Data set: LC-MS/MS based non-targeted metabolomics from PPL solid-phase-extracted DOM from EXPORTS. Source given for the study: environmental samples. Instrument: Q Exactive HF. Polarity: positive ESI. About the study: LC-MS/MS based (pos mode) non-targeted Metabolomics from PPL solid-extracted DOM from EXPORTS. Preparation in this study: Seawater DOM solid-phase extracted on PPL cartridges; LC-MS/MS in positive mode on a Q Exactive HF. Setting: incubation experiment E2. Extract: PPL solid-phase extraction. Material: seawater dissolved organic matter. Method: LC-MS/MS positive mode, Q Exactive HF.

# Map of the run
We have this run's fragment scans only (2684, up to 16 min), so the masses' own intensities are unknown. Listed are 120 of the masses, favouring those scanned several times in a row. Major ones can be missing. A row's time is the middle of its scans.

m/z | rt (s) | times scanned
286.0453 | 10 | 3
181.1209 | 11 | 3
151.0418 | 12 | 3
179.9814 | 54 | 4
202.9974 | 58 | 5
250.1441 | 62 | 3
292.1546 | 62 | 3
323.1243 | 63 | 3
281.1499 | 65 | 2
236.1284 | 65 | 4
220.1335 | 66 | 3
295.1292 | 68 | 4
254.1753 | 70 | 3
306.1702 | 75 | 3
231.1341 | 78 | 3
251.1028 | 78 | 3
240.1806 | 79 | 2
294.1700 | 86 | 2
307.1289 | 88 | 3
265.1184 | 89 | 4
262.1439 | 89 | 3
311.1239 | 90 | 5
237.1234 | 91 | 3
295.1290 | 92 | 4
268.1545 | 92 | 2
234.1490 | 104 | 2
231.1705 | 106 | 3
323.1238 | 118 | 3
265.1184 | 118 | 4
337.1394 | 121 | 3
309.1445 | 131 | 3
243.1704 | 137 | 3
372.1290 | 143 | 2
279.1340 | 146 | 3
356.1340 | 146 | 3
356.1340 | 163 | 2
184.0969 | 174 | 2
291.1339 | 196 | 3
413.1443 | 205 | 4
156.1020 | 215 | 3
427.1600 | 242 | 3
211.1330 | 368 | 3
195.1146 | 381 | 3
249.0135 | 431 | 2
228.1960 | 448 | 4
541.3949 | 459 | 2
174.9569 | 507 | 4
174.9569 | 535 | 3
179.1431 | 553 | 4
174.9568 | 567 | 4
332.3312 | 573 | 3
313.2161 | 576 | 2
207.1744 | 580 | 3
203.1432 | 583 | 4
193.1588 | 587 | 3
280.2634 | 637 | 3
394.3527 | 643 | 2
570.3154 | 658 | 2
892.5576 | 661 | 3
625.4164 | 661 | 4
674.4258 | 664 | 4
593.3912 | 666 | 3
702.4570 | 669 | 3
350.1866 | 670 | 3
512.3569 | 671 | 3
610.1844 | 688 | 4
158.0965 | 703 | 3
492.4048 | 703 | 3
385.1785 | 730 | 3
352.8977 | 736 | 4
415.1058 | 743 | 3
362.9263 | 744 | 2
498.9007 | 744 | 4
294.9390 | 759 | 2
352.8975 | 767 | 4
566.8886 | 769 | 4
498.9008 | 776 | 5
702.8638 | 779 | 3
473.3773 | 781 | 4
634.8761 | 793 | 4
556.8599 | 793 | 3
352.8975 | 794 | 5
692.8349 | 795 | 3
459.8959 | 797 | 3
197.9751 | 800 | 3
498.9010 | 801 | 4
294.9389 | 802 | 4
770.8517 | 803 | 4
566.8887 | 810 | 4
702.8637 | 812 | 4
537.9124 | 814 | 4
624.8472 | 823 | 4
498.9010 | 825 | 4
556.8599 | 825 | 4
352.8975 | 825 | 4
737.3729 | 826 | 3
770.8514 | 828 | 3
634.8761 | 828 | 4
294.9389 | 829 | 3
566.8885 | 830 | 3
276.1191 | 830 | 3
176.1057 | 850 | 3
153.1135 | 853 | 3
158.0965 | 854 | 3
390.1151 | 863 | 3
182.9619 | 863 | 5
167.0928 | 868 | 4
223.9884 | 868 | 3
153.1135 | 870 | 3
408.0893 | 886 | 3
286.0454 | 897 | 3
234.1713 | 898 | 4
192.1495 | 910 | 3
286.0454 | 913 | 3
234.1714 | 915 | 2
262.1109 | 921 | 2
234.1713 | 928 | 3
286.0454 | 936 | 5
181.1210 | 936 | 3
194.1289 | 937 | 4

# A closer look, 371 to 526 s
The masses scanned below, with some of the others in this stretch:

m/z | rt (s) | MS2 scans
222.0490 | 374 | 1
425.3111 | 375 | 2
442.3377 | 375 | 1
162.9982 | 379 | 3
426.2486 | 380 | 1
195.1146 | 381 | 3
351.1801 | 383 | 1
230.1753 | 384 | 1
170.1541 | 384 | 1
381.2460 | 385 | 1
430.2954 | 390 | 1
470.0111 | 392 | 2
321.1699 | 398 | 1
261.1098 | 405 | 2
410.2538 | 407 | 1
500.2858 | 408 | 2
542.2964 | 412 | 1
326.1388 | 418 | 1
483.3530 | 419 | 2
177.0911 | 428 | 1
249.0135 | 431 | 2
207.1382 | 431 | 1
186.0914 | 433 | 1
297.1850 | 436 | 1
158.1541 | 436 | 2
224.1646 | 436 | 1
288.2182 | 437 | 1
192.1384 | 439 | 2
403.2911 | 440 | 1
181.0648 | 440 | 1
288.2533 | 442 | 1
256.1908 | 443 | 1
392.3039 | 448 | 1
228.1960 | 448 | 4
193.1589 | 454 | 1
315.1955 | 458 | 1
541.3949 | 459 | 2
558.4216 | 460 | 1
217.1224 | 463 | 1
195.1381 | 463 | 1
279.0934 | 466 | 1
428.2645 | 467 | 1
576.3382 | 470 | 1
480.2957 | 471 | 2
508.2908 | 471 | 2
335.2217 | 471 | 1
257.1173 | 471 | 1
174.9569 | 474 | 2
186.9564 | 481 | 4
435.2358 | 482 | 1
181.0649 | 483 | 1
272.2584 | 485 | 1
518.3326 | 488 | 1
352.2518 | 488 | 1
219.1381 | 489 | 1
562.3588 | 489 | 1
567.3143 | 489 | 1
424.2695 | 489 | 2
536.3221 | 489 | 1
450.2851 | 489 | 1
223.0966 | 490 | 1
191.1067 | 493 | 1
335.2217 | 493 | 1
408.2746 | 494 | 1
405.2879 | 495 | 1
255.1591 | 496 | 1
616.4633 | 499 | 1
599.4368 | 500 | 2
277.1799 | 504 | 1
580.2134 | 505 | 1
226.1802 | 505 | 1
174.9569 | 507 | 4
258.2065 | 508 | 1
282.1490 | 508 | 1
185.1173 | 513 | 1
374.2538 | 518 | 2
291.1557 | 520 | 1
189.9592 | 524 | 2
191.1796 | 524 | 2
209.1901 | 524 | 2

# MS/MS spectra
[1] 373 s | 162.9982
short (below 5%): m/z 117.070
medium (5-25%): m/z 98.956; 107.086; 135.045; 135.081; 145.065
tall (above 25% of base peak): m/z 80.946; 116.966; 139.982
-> Likely inorganic or metal-containing ion. This scan alone may not settle the call.

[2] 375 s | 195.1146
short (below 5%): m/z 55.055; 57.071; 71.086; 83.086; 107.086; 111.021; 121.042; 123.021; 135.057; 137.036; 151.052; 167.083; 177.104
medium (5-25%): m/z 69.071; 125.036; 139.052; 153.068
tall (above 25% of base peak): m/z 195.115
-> [M+H]+ of C8H19O3P; a weak lead is Octylphosphonic acid, CCCCCCCCP(=O)(O)O or something close to it. Likely class: Organic phosphonic acids and derivatives.
Peaks:
55.055: C4H7+
57.071: C4H9+
69.071: C5H9+
71.086: C5H11+
83.086: C6H11+
107.086: C8H11+
111.021: C2H8O3P+
123.021: C3H8O3P+
125.036: C3H10O3P+
137.036: C4H10O3P+
139.052: C4H12O3P+
151.052: C5H12O3P+
153.068: C5H14O3P+
167.083: C6H16O3P+
195.115: precursor
Possible structures for C8H19O3P [M+H]+ (probability):
Octylphosphonic acid, CCCCCCCCP(=O)(O)O, p=42%
none of these, p=58%

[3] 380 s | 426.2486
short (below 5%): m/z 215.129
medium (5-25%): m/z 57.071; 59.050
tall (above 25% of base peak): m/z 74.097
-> Fragments with one fitting formula: 74.097 C4H12N+. Formula candidates: C22H36NO7+ 0.30.

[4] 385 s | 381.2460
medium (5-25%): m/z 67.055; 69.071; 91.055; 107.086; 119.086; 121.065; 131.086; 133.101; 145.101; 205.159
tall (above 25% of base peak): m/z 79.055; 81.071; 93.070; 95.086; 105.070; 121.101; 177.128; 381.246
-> The ion is best explained as C22H37O3S+.
Peaks:
67.055: C5H7+
69.071: C5H9+
79.055: C6H7+
81.071: C6H9+
91.055: C7H7+
93.070: C7H9+
95.086: C7H11+
105.070: C8H9+
107.086: C8H11+
119.086: C9H11+
121.065: C8H9O+
121.101: C9H13+
131.086: C10H11+
133.101: C10H13+
145.101: C11H13+
177.128: C12H17O+
205.159: C14H21O+
381.246: precursor

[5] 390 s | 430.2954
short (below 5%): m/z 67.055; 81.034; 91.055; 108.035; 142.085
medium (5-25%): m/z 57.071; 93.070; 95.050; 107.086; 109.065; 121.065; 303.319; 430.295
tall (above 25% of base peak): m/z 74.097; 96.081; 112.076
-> Ion formula C26H40NO4+; adduct and structure open.
Peaks:
57.071: C4H9+
67.055: C5H7+
74.097: C4H12N+
91.055: C7H7+
93.070: C7H9+
95.050: C6H7O+
96.081: C6H10N+
107.086: C8H11+
109.065: C7H9O+
112.076: C6H10NO+
121.065: C8H9O+
430.295: precursor

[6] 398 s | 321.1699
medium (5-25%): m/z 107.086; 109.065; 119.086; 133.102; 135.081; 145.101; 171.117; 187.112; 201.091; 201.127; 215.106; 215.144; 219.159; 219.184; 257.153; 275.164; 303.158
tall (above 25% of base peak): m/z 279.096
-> Likely formula C18H24O5 ([M+H]+, ion C18H25O5+).

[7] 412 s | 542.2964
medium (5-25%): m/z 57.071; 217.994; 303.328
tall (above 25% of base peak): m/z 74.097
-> Fragments with one fitting formula: 74.097 C4H12N+. Formula candidates: C27H44NO10+ 0.45.

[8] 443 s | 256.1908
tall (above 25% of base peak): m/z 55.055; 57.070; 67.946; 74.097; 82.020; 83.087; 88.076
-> Ion formula C14H26NO3+; adduct and structure open.
Peaks:
55.055: C4H7+
57.070: C4H9+
74.097: C4H12N+
83.087: C6H11+
88.076: C4H10NO+

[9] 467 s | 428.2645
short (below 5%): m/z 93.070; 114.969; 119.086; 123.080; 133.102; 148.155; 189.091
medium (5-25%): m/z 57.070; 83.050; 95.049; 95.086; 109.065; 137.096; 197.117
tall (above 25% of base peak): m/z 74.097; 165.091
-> Ion formula C22H38NO7+; adduct and structure open.
Peaks:
57.070: C4H9+
74.097: C4H12N+
83.050: C5H7O+
93.070: C7H9+
95.049: C6H7O+
95.086: C7H11+
109.065: C7H9O+
123.080: C8H11O+
133.102: C10H13+
137.096: C9H13O+
165.091: C10H13O2+
189.091: C12H13O2+

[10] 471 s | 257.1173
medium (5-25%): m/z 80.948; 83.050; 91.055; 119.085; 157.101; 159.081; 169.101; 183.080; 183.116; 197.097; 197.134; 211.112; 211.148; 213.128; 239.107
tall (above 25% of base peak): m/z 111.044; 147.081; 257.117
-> Ion formula C16H17O3+; adduct and structure open.
Peaks:
83.050: C5H7O+
91.055: C7H7+
111.044: C6H7O2+
119.085: C9H11+
147.081: C10H11O+
157.101: C12H13+
159.081: C11H11O+
169.101: C13H13+
183.080: C13H11O+
183.116: C14H15+
197.097: C14H13O+
211.112: C15H15O+
213.128: C15H17O+
239.107: C16H15O2+
257.117: precursor

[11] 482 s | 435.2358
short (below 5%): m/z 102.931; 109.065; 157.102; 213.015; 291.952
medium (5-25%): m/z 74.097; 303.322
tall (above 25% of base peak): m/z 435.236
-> Fragments with one fitting formula: 157.102 C12H13+, 109.065 C7H9O+, 74.097 C4H12N+.

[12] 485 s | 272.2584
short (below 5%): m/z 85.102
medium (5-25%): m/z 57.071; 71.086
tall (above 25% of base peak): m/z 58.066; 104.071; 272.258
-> [M+H]+ of C16H33NO2; probably 2-(Dodecyldimethylammonio)acetate, CCCCCCCCCCCC[N+](C)(C)CC(=O)[O-] or a near isomer.
Peaks:
57.071: C4H9+
58.066: C3H8N+
71.086: C5H11+
85.102: C6H13+
104.071: C4H10NO2+
272.258: precursor

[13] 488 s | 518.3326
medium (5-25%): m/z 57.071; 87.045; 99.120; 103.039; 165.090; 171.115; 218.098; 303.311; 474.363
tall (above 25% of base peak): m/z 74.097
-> Fragments with one fitting formula: 103.039 C4H7O3+, 74.097 C4H12N+.

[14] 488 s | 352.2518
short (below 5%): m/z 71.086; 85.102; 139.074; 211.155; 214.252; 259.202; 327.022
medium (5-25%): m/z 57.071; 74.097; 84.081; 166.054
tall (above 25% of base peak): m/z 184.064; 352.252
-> Ion formula C17H38NO4S+; adduct and structure open.
Peaks:
57.071: C4H9+
71.086: C5H11+
74.097: C4H12N+
84.081: C5H10N+
85.102: C6H13+
166.054: C5H12NO3S+
184.064: C5H14NO4S+
352.252: precursor

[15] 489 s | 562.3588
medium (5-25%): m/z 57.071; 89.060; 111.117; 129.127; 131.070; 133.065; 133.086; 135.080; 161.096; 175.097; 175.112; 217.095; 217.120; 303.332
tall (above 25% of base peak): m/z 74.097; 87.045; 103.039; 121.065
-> Tentative composition C28H52NO10+.
Peaks:
57.071: C4H9+
87.045: C4H7O2+
89.060: C4H9O2+
103.039: C4H7O3+
111.117: C8H15+
121.065: C8H9O+
129.127: C8H17O+
131.070: C6H11O3+
133.065: C9H9O+
133.086: C6H13O3+
135.080: C9H11O+
161.096: C11H13O+
175.097: C8H15O4+
175.112: C12H15O+

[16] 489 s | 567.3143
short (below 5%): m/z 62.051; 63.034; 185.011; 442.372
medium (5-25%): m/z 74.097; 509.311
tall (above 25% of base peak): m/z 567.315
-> Tentative composition C28H48NaO10+. Another ion of the same compound would help confirm this.

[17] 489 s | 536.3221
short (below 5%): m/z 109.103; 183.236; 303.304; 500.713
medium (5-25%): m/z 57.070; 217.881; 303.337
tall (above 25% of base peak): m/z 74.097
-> Fragments with one fitting formula: 74.097 C4H12N+, 57.070 C4H9+. Formula candidates: C29H46NO8+ 0.50.

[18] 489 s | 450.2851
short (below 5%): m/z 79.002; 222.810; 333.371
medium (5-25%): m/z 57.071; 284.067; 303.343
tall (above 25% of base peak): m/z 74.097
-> Tentative composition C25H40NO6+. This scan alone may not settle the call.
Peaks:
57.071: C4H9+
74.097: C4H12N+

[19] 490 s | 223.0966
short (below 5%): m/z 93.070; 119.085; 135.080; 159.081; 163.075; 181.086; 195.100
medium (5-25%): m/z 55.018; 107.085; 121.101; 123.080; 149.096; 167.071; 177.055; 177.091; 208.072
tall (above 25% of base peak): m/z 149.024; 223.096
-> Likely formula C12H14O4 ([M+H]+, ion C12H15O4+).
Peaks:
55.018: C3H3O+
93.070: C7H9+
107.085: C8H11+
119.085: C9H11+
121.101: C9H13+
123.080: C8H11O+
135.080: C9H11O+
149.024: C8H5O3+
149.096: C10H13O+
159.081: C11H11O+
163.075: C10H11O2+
167.071: C9H11O3+
177.055: C10H9O3+
177.091: C11H13O2+
181.086: C10H13O3+
223.096: precursor

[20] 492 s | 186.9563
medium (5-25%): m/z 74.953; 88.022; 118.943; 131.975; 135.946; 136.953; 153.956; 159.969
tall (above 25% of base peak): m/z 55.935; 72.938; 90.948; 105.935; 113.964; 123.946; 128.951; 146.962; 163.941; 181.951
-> Likely inorganic or metal-containing ion.

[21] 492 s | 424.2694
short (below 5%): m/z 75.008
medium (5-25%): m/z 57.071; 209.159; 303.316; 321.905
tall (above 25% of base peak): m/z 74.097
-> Fragments with one fitting formula: 74.097 C4H12N+. Formula candidates: C23H38NO6+ 0.47.

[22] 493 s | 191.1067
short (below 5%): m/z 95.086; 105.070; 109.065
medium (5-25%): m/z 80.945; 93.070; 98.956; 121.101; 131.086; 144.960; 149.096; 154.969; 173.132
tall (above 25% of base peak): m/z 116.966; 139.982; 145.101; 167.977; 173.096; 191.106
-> Ion formula C12H15O2+; adduct and structure open.

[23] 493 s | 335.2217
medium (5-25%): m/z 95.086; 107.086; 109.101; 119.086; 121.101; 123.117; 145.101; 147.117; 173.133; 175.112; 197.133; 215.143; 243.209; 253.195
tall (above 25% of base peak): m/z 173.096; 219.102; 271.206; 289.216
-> Likely formula C20H30O4 ([M+H]+, ion C20H31O4+).
Peaks:
95.086: C7H11+
107.086: C8H11+
109.101: C8H13+
119.086: C9H11+
121.101: C9H13+
123.117: C9H15+
145.101: C11H13+
147.117: C11H15+
173.096: C12H13O+
173.133: C13H17+
175.112: C12H15O+
215.143: C15H19O+
219.102: C13H15O3+
253.195: C19H25+
271.206: C19H27O+

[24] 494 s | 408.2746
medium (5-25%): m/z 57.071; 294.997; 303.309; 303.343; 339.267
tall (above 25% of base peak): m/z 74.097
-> Tentative composition C23H38NO5+. Another ion of the same compound would help confirm this.
Peaks:
57.071: C4H9+
74.097: C4H12N+

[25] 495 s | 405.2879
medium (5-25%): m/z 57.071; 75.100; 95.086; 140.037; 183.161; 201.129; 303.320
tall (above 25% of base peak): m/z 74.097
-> Fragments with one fitting formula: 95.086 C7H11+, 74.097 C4H12N+.

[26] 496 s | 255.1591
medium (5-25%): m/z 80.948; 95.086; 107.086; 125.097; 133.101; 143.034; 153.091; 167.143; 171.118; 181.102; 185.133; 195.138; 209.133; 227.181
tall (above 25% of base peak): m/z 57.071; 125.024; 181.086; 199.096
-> Likely formula C14H22O4 ([M+H]+, ion C14H23O4+).
Peaks:
57.071: C4H9+
95.086: C7H11+
107.086: C8H11+
125.024: C6H5O3+
125.097: C8H13O+
133.101: C10H13+
143.034: C6H7O4+
153.091: C9H13O2+
167.143: C11H19O+
171.118: C13H15+
181.086: C10H13O3+
195.138: C12H19O2+
Possible structures for C14H22O4 [M+H]+ (probability):
ditert-butyl (2Z,4E)-hexa-2,4-dienedioate, CC(C)(C)OC(=O)C=CC=CC(=O)OC(C)(C)C, p=4%
2,4-ditert-butylhexa-2,4-dienedioic acid, CC(C)(C)C(=CC(=O)O)C=C(C(=O)O)C(C)(C)C, p=4%
CC(C)COC(=O)C=CC=CC(=O)OCC(C)C (in silico), p=4%
none of these, p=88%

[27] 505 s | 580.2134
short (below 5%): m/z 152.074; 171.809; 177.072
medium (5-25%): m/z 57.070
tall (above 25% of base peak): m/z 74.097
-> C25H29F3N7O6+ fits the precursor's mass; [M+H]+ of C25H28F3N7O6. Structure not assigned.
Peaks:
57.070: C4H9+
74.097: C4H12N+

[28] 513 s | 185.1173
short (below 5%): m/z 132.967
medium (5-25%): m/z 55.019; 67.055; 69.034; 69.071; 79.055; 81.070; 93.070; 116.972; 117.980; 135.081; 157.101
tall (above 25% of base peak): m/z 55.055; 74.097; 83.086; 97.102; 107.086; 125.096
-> Ion formula C10H17O3+; adduct and structure open.
Peaks:
55.019: C3H3O+
55.055: C4H7+
67.055: C5H7+
69.034: C4H5O+
69.071: C5H9+
79.055: C6H7+
81.070: C6H9+
83.086: C6H11+
93.070: C7H9+
97.102: C7H13+
107.086: C8H11+
125.096: C8H13O+
135.081: C9H11O+
Possible structures for C10H18O4 [M+H-H2O]+ (probability):
COC(=O)CCCCCCCC(=O)O, p=22%
Sebacic acid, O=C(O)CCCCCCCCC(=O)O, p=4%
none of these, p=74%

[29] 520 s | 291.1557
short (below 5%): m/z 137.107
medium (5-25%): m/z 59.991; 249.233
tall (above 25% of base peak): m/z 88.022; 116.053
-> Formula candidates: C13H27N2OS2+ 0.64. Top candidate: [M+H]+ of C13H26N2OS2. If C13H27N2OS2+: fragment formulas: 116.053 C5H10NS+, 88.022 C3H6NS+, 59.991 CH2NS+.

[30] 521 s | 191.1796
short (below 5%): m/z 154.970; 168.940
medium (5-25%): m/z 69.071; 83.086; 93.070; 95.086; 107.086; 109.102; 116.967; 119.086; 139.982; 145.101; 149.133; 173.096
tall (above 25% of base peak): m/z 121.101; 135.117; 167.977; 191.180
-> Ion formula C14H23+; adduct and structure open.
Peaks:
69.071: C5H9+
83.086: C6H11+
93.070: C7H9+
95.086: C7H11+
107.086: C8H11+
109.102: C8H13+
119.086: C9H11+
121.101: C9H13+
135.117: C10H15+
149.133: C11H17+
191.180: precursor

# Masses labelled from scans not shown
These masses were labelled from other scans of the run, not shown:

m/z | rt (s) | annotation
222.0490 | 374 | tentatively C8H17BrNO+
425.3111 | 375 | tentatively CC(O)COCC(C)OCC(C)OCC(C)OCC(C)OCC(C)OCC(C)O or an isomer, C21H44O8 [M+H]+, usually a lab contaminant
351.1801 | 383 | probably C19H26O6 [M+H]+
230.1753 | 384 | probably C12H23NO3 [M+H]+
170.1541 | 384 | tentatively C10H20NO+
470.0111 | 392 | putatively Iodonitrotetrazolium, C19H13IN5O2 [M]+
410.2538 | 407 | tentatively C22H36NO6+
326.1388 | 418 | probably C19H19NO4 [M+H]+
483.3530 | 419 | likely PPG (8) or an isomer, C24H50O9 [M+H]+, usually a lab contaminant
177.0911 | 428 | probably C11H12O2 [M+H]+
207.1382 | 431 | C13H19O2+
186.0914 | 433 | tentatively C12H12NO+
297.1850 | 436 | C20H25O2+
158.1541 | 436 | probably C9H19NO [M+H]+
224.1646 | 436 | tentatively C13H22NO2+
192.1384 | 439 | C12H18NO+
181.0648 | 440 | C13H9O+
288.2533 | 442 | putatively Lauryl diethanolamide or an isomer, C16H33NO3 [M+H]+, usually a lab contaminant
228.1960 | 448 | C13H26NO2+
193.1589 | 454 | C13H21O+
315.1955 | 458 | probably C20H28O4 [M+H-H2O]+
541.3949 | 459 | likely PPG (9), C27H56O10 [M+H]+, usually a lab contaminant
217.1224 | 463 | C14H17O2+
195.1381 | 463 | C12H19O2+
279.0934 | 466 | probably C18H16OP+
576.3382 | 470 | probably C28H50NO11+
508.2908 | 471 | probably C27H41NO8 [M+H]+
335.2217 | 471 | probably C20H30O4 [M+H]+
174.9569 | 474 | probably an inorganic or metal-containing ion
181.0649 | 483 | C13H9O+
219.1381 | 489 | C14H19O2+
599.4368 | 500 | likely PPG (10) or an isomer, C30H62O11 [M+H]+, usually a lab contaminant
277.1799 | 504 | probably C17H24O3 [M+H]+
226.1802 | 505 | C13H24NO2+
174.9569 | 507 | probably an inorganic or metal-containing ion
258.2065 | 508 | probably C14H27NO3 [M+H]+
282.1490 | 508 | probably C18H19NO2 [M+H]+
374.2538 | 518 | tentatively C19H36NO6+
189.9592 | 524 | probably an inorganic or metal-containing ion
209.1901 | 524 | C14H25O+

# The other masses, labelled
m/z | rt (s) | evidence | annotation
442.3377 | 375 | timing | probably [M+NH4]+ of the molecule that gives 425.3111 (tentatively CC(O)COCC(C)OCC(C)OCC(C)OCC(C)OCC(C)OCC(C)O or an isomer), usually a lab contaminant
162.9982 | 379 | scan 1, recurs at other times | probably an inorganic or metal-containing ion (perhaps background, or a peak's tail)
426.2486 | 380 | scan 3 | unassigned
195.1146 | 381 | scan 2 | tentatively Octylphosphonic acid or an isomer, C8H19O3P [M+H]+, usually a lab contaminant
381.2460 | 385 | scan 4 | C22H37O3S+
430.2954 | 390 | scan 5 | C26H40NO4+
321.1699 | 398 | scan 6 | probably C18H24O5 [M+H]+
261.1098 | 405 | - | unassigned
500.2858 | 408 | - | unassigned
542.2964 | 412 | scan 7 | unassigned
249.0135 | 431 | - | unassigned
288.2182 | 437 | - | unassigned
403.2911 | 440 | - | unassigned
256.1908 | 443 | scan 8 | C14H26NO3+
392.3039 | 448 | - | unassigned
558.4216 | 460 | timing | probably [M+NH4]+ of the molecule that gives 541.3949 (likely PPG (9)), usually a lab contaminant
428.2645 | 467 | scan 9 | C22H38NO7+
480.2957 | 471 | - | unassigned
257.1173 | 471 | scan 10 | C16H17O3+
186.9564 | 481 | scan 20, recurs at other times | probably an inorganic or metal-containing ion (perhaps background, or a peak's tail)
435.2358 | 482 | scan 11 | unassigned
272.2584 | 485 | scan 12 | likely 2-(Dodecyldimethylammonio)acetate or an isomer, C16H33NO2 [M+H]+, usually a lab contaminant
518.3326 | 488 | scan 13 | unassigned
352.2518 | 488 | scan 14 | C17H38NO4S+
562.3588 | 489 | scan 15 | tentatively C28H52NO10+
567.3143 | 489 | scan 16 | tentatively C28H48NaO10+
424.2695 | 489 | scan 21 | unassigned
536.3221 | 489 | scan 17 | unassigned
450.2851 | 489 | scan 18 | tentatively C25H40NO6+
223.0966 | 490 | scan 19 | probably C12H14O4 [M+H]+
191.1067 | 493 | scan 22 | probably C12H15O2+
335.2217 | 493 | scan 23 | probably C20H30O4 [M+H]+
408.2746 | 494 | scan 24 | tentatively C23H38NO5+
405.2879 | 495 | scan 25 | unassigned
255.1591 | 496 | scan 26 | probably C14H22O4 [M+H]+
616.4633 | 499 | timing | probably [M+NH4]+ of the molecule that gives 599.4368 (likely PPG (10) or an isomer), usually a lab contaminant
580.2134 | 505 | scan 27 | probably C25H28F3N7O6 [M+H]+
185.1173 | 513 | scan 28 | C10H17O3+
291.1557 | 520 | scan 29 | unassigned
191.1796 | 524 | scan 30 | C14H23+

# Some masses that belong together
- At 375 s, 2 masses probably come from one molecule, tentatively CC(O)COCC(C)OCC(C)OCC(C)OCC(C)OCC(C)OCC(C)O or an isomer (C21H44O8), usually a lab contaminant: 425.3111 [M+H]+ and 442.3377 [M+NH4]+.
- At 459 s, 2 masses probably come from one molecule, likely PPG (9) (C27H56O10), usually a lab contaminant: 541.3949 [M+H]+ and 558.4216 [M+NH4]+.
- At 500 s, 2 masses probably come from one molecule, likely PPG (10) or an isomer (C30H62O11), usually a lab contaminant: 599.4368 [M+H]+ and 616.4633 [M+NH4]+.